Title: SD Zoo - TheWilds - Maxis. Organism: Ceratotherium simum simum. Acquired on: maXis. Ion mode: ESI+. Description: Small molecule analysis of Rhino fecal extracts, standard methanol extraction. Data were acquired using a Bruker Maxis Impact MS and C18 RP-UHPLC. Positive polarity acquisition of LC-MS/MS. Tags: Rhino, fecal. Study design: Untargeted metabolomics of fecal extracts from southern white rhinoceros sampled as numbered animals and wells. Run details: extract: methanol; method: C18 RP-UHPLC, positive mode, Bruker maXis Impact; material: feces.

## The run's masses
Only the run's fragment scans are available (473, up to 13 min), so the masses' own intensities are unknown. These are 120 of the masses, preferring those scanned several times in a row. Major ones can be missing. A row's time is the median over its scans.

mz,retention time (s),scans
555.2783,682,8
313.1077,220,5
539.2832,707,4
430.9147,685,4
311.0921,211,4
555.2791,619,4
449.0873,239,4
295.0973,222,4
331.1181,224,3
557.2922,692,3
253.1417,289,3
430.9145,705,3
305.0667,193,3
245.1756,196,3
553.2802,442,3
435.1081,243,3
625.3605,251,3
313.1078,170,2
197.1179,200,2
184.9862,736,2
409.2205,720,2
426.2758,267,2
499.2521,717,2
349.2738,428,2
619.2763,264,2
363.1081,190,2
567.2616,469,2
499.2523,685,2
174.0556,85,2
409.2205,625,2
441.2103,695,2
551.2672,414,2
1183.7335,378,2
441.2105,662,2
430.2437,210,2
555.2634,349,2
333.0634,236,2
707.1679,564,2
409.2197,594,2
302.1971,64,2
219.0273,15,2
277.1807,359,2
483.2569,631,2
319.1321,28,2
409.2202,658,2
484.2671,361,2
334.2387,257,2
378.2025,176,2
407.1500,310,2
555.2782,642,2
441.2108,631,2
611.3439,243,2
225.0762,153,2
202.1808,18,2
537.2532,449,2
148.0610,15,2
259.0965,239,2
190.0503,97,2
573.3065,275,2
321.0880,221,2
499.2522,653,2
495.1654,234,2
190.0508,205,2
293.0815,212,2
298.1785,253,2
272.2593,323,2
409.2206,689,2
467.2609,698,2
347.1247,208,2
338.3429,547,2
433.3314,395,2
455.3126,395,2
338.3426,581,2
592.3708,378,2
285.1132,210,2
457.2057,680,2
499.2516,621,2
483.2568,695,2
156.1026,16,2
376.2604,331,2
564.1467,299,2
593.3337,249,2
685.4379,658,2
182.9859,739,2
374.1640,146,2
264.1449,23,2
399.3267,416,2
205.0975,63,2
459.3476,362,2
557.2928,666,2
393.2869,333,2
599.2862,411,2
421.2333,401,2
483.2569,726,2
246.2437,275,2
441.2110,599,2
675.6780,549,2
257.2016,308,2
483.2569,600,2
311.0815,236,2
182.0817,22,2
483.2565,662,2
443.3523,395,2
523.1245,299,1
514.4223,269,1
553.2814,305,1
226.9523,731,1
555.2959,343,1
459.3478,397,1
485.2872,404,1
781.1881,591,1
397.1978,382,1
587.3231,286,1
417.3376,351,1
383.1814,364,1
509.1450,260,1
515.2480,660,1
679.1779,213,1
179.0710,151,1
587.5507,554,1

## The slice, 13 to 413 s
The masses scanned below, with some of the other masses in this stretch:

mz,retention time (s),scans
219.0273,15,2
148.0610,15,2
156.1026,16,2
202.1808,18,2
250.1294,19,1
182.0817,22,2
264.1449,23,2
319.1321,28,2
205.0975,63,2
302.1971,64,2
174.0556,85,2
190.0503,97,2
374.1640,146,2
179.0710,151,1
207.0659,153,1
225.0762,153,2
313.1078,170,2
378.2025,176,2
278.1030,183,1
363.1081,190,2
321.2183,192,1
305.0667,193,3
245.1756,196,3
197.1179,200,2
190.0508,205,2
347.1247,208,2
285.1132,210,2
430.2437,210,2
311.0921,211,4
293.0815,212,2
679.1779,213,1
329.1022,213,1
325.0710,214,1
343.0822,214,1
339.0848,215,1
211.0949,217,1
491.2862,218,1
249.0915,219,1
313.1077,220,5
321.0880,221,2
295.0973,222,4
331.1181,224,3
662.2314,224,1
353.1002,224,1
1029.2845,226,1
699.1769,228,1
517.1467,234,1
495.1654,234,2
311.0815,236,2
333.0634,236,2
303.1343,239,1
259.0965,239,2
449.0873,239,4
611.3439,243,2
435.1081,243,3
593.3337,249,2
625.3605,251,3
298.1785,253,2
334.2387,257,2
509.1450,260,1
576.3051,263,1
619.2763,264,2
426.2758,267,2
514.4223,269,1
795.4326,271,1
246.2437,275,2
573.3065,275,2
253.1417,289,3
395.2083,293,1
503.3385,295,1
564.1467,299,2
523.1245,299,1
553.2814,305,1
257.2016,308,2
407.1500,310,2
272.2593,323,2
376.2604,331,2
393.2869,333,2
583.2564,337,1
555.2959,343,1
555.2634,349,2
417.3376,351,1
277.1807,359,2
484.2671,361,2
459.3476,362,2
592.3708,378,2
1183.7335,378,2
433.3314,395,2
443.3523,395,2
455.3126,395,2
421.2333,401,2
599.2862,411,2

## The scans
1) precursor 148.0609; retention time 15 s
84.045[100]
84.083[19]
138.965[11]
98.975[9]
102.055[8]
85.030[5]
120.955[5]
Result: glutamic acid, NC(CCC(=O)O)C(=O)O; C5H9NO4, [M+H]+. No standard was run. Likely class: Carboxylic acids and derivatives.
Possible structures for C5H9NO4 [M+H]+ (probability):
0.96 glutamic acid, NC(CCC(=O)O)C(=O)O
0.04 other

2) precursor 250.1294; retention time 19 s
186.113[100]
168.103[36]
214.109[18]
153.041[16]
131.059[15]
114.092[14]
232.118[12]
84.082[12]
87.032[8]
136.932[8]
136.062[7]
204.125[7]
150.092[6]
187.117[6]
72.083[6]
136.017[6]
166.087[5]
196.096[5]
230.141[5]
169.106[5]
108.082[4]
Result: C10H20NO6+; most likely C10H19NO6 as [M+H]+. No structure assigned. Likely class: Carboxylic acids and derivatives.
Possible structures for C10H19NO6 [M+H]+ (probability):
0.30 CC(C)C(NCC(=O)C(O)C(O)CO)C(=O)O
0.08 O=C(O)CCCCNCC1(O)OCC(O)C1O
0.62 other

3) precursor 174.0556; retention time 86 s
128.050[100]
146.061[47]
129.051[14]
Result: Ion formula C10H8NO2+; adduct and structure open. Likely class: Indoles and derivatives.

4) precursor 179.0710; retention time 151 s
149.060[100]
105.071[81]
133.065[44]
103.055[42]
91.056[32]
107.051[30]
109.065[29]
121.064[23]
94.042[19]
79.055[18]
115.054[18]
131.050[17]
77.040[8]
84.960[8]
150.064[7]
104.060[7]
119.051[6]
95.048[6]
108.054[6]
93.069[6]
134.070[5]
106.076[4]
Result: Ion formula C10H11O3+; adduct and structure open.

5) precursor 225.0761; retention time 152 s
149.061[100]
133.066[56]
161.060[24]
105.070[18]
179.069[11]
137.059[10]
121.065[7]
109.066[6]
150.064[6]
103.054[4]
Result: C11H13O5+; most likely C11H12O5 as [M+H]+. No structure assigned.

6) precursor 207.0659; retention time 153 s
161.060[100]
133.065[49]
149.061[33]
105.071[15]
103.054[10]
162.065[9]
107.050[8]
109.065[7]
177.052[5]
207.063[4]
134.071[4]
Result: Comes out with scan 5, and together they fit one molecule, C11H12O5, as [M+H]+ there and [M+H-H2O]+ here. The ion is then C11H11O4+.

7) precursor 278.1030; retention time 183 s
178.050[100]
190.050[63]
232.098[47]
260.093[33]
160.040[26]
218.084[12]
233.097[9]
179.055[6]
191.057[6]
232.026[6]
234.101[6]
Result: C14H16NO5+; most likely C14H15NO5 as [M+H]+. No structure assigned.

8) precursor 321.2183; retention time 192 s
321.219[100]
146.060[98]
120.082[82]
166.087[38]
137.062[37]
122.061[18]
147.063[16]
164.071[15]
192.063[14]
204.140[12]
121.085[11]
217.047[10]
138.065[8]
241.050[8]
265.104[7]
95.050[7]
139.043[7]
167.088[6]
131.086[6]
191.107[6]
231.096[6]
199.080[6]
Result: Tentative composition C18H29N2O3+.
Possible structures for C18H28N2O3 [M+H]+ (probability):
0.06 2-(octylcarbamoylamino)-3-phenylpropanoic acid, CCCCCCCCNC(=O)NC(Cc1ccccc1)C(=O)O
0.04 NCCCCCCCCC(=O)NC(Cc1ccccc1)C(=O)O (in silico)
0.90 other

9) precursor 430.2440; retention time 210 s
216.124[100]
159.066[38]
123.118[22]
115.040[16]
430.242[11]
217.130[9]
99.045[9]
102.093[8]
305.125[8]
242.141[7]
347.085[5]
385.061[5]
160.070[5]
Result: Likely COC(=O)CCC(=O)OCCN1C(C)(C)CC(OC(=O)CCC(=O)OC)CC1(C)C (C21H35NO8, [M+H]+). Likely class: Carboxylic acids and derivatives.
Possible structures for C21H35NO8 [M+H]+ (probability):
0.77 COC(=O)CCC(=O)OCCN1C(C)(C)CC(OC(=O)CCC(=O)OC)CC1(C)C
0.23 other

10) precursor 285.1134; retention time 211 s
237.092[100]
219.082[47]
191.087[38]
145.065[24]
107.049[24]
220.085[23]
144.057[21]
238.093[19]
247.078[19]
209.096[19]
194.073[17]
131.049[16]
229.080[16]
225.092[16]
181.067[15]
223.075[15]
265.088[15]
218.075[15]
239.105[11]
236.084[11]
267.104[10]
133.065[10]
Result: Ion formula C17H17O4+; adduct and structure open.
Possible structures for C17H16O4 [M+H]+ (probability):
0.10 OCC1OC(c2ccc(O)cc2)C=C1c1ccc(O)cc1
0.04 4-[(4-hydroxyphenyl)-bis(oxiran-2-yl)methyl]phenol, Oc1ccc(C(c2ccc(O)cc2)(C2CO2)C2CO2)cc1
0.86 other

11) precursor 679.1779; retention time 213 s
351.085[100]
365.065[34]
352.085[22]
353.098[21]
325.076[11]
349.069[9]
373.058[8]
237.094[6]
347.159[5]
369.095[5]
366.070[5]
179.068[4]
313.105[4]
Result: Tentative composition C36H32NaO12+.

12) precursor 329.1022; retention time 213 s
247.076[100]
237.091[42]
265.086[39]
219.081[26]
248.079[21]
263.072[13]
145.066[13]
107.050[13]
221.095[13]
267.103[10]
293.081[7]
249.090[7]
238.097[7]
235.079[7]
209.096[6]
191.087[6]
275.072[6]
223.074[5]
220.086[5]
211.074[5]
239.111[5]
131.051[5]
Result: C18H17O6+; most likely C18H16O6 as [M+H]+. No structure assigned.

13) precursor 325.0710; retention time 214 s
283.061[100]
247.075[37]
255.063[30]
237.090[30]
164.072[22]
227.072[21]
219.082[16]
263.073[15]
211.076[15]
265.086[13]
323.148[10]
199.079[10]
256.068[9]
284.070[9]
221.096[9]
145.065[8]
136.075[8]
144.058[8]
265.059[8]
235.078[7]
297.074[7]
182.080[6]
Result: Precursor loses C2H2O to 283.061. C18H13O6+; most likely C18H12O6 as [M+H]+. No structure assigned.

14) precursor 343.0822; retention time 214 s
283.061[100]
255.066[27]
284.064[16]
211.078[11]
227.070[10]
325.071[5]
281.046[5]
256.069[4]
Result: C18H15O7+; most likely C18H14O7 as [M+H]+. No structure assigned.

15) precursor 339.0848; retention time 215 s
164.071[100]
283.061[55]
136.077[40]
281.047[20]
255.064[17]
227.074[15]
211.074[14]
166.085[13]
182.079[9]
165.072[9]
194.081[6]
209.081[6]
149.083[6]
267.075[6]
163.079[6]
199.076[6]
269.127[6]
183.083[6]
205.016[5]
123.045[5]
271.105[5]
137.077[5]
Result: Ion formula C17H16NaO6+; adduct and structure open. Another ion of the same compound would help confirm this. Much of the strong signal is not assigned to this ion.

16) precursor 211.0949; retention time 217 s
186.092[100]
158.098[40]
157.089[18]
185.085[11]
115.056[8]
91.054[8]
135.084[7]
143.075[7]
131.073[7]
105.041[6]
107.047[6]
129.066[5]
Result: No confident formula. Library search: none.

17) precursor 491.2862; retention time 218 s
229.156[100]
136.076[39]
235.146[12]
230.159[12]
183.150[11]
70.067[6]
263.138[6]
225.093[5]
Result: Ion formula C25H39N4O6+; adduct and structure open. Likely class: Carboxylic acids and derivatives.

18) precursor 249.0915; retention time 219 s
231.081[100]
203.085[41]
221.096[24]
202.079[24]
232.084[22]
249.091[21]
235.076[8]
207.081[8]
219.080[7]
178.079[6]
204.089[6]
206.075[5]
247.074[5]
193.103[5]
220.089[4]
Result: Precursor loses H2O to 231.081, CO to 221.096. C17H13O2+; most likely C17H12O2 as [M+H]+. No structure assigned.
Possible structures for C17H12O2 [M+H]+ (probability):
0.08 3,3'-spirobi[indene]-4,4'-diol, Oc1cccc2c1C1(C=C2)C=Cc2cccc(O)c21
0.06 10,12-dihydrobenzo[b]xanthen-9-one, O=C1C=Cc2cc3c(cc2C1)Cc1ccccc1O3
0.86 other

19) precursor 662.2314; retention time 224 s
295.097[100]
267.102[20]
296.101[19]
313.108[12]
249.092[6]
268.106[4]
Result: Tentative formulas, best first: C28H40NO17+, score 0.56. If right, neutral C28H36O17, [M+NH4]+. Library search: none.

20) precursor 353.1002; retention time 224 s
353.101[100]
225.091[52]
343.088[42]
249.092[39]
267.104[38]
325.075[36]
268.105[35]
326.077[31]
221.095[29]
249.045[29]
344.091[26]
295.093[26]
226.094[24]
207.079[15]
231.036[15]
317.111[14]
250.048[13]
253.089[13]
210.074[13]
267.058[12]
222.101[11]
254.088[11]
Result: Tentative composition C18H18NaO6+. A better scan would help confirm this.

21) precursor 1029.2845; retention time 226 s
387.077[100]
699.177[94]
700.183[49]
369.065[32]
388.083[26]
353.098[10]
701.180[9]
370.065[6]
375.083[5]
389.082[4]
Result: Tentative composition C46H54NaO25+. Another ion of the same compound would help confirm this.

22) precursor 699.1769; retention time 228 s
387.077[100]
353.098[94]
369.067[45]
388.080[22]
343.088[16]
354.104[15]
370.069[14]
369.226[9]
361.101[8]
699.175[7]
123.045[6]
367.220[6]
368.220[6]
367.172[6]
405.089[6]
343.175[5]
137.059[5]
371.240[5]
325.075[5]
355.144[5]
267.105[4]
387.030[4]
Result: Tentative formulas, best first: C30H35O19+, score 0.68; C24H36N4O18P+, score 0.10. If right, neutral C30H34O19, [M+H]+. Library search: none.

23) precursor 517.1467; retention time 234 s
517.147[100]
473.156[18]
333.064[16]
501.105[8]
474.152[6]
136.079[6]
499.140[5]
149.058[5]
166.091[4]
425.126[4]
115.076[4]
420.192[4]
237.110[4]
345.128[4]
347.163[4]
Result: Precursor loses H2O to 499.140, CO2 to 473.156. No confident formula. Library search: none.

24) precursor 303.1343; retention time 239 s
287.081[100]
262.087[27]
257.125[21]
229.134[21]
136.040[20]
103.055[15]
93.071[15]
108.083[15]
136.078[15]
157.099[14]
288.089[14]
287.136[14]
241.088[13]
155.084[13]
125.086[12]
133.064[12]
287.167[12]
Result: Precursor loses C2H2O3 to 229.134. Tentative composition C16H19N2O4+. A better scan would help confirm this. Much of the strong signal is not assigned to this ion.

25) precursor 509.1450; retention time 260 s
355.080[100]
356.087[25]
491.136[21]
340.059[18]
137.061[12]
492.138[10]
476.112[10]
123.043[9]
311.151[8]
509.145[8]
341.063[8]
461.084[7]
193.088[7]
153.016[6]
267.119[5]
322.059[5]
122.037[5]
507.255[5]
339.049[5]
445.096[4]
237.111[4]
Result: Precursor loses H2O to 491.136. C27H25O10+; most likely C27H24O10 as [M+H]+. No structure assigned.
Possible structures for C27H24O10 [M+H]+ (probability):
0.14 COc1cc(C2c3c(cc(OC)c(O)c3OC)-c3oc4cc(O)cc(O)c4c(=O)c3C2CO)ccc1O
0.86 other

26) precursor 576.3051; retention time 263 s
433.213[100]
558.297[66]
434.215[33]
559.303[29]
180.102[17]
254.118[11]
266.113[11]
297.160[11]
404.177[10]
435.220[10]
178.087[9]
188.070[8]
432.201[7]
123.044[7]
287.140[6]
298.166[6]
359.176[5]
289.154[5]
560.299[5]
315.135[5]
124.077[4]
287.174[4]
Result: Precursor loses H2O to 558.297. Tentative formulas, best first: C29H48NNaO7P+, score 0.27. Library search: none.

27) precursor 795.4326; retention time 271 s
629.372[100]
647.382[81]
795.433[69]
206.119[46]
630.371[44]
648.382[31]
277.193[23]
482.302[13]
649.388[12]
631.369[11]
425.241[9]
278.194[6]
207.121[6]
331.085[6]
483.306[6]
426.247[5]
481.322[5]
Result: Tentatively O=C(CCc1ccc(O)cc1)NCCCN(CCCCN(CCCNC(=O)CCc1ccc(O)cc1)C(=O)CCc1ccc(O)cc1)C(=O)CCc1ccc(O)cc1 (C46H58N4O8, [M+H]+).
Possible structures for C46H58N4O8 [M+H]+ (probability):
0.54 O=C(CCc1ccc(O)cc1)NCCCN(CCCCN(CCCNC(=O)CCc1ccc(O)cc1)C(=O)CCc1ccc(O)cc1)C(=O)CCc1ccc(O)cc1
0.46 other

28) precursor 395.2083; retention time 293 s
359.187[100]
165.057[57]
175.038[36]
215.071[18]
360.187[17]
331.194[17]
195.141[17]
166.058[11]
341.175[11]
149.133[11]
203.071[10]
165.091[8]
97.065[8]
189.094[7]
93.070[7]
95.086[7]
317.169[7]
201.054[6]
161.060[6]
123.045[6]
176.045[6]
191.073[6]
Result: Precursor loses 2 H2O to 359.187, CH2O2 + H2O to 331.194. C21H31O7+; most likely C21H30O7 as [M+H]+. No structure assigned.

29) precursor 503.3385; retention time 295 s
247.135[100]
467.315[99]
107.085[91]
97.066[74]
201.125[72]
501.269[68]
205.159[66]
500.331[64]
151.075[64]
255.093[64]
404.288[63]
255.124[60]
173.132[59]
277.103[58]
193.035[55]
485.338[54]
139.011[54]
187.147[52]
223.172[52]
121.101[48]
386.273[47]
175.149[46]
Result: Tentative composition C30H47O6+.

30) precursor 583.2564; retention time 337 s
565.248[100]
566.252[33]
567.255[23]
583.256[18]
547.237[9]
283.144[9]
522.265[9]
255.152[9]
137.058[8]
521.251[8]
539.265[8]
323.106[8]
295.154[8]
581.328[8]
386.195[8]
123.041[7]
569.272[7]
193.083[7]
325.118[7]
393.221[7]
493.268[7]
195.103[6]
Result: Precursor loses H2O to 565.248. Tentative composition C33H35N4O6+.

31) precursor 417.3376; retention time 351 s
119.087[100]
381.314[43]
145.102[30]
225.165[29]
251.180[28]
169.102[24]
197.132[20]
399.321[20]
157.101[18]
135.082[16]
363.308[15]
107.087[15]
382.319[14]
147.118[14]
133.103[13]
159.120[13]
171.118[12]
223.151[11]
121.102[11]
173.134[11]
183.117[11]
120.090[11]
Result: Precursor loses 3 H2O to 363.308. Ion formula C27H45O3+; adduct and structure open. A better scan would help confirm this.

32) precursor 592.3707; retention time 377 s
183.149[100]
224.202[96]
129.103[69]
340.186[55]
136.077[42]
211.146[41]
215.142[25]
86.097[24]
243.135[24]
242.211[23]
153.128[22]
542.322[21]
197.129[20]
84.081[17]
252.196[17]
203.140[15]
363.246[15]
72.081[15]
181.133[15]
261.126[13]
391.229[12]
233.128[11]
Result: By mass alone: 86.097 C5H12N+, 84.081 C5H10N+, 72.081 C4H10N+. No confident formula. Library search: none.

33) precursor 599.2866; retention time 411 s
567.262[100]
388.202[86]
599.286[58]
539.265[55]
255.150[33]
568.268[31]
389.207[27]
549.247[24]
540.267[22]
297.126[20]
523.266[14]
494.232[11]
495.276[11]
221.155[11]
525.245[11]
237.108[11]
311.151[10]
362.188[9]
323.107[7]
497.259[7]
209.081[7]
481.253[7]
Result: Precursor loses CH4O to 567.262, C2H4O2 to 539.265. C34H39N4O6+; most likely C34H38N4O6 as [M+H]+. No structure assigned. Likely class: Tetrapyrroles and derivatives. A better scan would help confirm this.
Possible structures for C34H38N4O6 [M+H]+ (probability):
0.11 CCc1c2[nH]c(c1C)C=c1[nH]c(c(C)c1=CO)C=C1NC(C3=c4[nH]c(c(C)c4C(=O)C3C(=O)OC)=C2)C(CCC(=O)O)C1C
0.06 CCc1c2[nH]c(c1=CO)=Cc1[nH]c(c(C)c1C)C=C1NC(C3=c4[nH]c(c(C)c4C(=O)C3C(=O)OC)=C2)C(CCC(=O)O)C1C
0.83 other

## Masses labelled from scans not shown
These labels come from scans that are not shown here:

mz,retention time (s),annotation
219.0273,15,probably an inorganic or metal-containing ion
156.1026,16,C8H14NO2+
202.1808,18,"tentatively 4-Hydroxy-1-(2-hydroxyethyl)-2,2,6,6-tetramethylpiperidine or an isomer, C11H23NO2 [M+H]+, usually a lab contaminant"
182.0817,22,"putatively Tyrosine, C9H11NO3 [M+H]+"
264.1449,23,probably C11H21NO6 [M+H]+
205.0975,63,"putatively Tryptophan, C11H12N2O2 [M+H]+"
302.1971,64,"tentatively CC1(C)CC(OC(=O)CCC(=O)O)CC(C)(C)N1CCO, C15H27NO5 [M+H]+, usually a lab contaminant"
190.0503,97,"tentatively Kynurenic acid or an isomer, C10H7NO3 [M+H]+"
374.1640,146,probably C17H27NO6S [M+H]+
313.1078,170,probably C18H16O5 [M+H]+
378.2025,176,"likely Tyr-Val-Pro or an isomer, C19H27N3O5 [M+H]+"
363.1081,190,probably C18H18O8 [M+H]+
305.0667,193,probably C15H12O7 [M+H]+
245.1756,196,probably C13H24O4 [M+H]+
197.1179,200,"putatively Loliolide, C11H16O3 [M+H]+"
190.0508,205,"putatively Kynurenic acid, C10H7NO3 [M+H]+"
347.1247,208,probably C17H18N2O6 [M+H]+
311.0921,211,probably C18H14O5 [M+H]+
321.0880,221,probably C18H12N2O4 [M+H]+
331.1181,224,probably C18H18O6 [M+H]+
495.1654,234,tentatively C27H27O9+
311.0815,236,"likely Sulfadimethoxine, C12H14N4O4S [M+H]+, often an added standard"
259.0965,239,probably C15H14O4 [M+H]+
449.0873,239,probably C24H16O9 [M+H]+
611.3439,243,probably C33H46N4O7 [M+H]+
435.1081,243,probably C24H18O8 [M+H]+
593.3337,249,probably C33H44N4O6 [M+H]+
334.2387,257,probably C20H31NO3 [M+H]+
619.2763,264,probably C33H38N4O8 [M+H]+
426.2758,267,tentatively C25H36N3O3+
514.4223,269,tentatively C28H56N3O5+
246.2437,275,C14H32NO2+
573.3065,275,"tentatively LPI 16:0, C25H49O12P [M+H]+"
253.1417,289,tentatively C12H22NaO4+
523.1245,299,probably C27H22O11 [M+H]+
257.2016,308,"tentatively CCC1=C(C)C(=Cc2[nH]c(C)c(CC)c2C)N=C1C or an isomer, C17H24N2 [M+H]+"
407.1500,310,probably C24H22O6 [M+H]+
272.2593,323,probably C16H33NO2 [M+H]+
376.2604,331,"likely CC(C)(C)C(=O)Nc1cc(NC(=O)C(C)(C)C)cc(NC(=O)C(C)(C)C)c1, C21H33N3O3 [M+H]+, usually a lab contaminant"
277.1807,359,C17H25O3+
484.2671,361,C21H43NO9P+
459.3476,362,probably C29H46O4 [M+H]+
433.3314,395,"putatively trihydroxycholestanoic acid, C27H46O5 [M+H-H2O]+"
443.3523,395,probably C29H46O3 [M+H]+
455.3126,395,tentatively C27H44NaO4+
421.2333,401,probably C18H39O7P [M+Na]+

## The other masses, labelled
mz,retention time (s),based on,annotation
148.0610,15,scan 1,"glutamic acid, C5H9NO4 [M+H]+"
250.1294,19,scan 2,probably C10H19NO6 [M+H]+
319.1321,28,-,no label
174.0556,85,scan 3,C10H8NO2+
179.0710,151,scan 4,C10H11O3+
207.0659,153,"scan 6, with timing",probably [M+H-H2O]+ of the molecule that gives 225.0762 (C11H12O5)
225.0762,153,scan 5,probably C11H12O5 [M+H]+
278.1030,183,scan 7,probably C14H15NO5 [M+H]+
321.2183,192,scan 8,tentatively C18H29N2O3+
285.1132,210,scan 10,C17H17O4+
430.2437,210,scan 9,"likely COC(=O)CCC(=O)OCCN1C(C)(C)CC(OC(=O)CCC(=O)OC)CC1(C)C, C21H35NO8 [M+H]+, usually a lab contaminant"
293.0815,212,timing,probably [M+H-2H2O]+ of the molecule that gives 329.1022 (C18H16O6)
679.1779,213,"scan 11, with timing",probably [2M+Na]+ of the molecule that gives 329.1022 (C18H16O6)
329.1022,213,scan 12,probably C18H16O6 [M+H]+
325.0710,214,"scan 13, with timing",probably [M+H-H2O]+ of the molecule that gives 343.0822 (C18H14O7)
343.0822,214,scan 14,probably C18H14O7 [M+H]+
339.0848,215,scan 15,probably C17H16NaO6+ (the spectrum may be mixed)
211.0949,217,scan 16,no label
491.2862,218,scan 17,C25H39N4O6+
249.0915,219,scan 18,probably C17H12O2 [M+H]+
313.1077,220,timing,probably [M+H-H2O]+ of the molecule that gives 331.1181 (C18H18O6)
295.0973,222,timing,probably [M+H-2H2O]+ of the molecule that gives 331.1181 (C18H18O6)
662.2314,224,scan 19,no label
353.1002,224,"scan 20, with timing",probably [M+Na]+ of the molecule that gives 331.1181 (C18H18O6)
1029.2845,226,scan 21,tentatively C46H54NaO25+
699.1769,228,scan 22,no label
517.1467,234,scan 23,no label
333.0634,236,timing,"probably [M+Na]+ of the molecule that gives 311.0815 (likely Sulfadimethoxine), often an added standard"
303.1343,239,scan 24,tentatively C16H19N2O4+ (the spectrum may be mixed)
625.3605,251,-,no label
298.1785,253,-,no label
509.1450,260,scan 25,probably C27H24O10 [M+H]+
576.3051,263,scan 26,no label
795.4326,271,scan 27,"tentatively O=C(CCc1ccc(O)cc1)NCCCN(CCCCN(CCCNC(=O)CCc1ccc(O)cc1)C(=O)CCc1ccc(O)cc1)C(=O)CCc1ccc(O)cc1, C46H58N4O8 [M+H]+"
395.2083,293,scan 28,probably C21H30O7 [M+H]+
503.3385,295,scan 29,tentatively C30H47O6+
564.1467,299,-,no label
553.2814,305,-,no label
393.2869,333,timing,"probably [M+NH4]+ of the molecule that gives 376.2604 (C21H33N3O3), usually a lab contaminant"
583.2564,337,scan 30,tentatively C33H35N4O6+
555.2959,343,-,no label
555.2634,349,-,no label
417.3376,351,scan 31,probably C27H45O3+
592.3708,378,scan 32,no label
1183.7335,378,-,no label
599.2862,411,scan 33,probably C34H38N4O6 [M+H]+

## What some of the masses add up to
- At 153 s, 2 masses probably come from one molecule, C11H12O5: 225.0762 [M+H]+ and 207.0659 [M+H-H2O]+.
- At 213 s, 3 masses probably come from one molecule, C18H16O6: 329.1022 [M+H]+, 293.0815 [M+H-2H2O]+ and 679.1779 [2M+Na]+.
- At 214 s, 2 masses probably come from one molecule, C18H14O7: 343.0822 [M+H]+ and 325.0710 [M+H-H2O]+.
- At 224 s, 4 masses probably come from one molecule, C18H18O6: 331.1181 [M+H]+, 353.1002 [M+Na]+, 313.1077 [M+H-H2O]+ and 295.0973 [M+H-2H2O]+.
- At 236 s, 2 masses probably come from one molecule, likely Sulfadimethoxine (C12H14N4O4S), often an added standard: 311.0815 [M+H]+ and 333.0634 [M+Na]+.
- At 331 s, 2 masses probably come from one molecule, likely CC(C)(C)C(=O)Nc1cc(NC(=O)C(C)(C)C)cc(NC(=O)C(C)(C)C)c1 (C21H33N3O3), usually a lab contaminant: 376.2604 [M+H]+ and 393.2869 [M+NH4]+.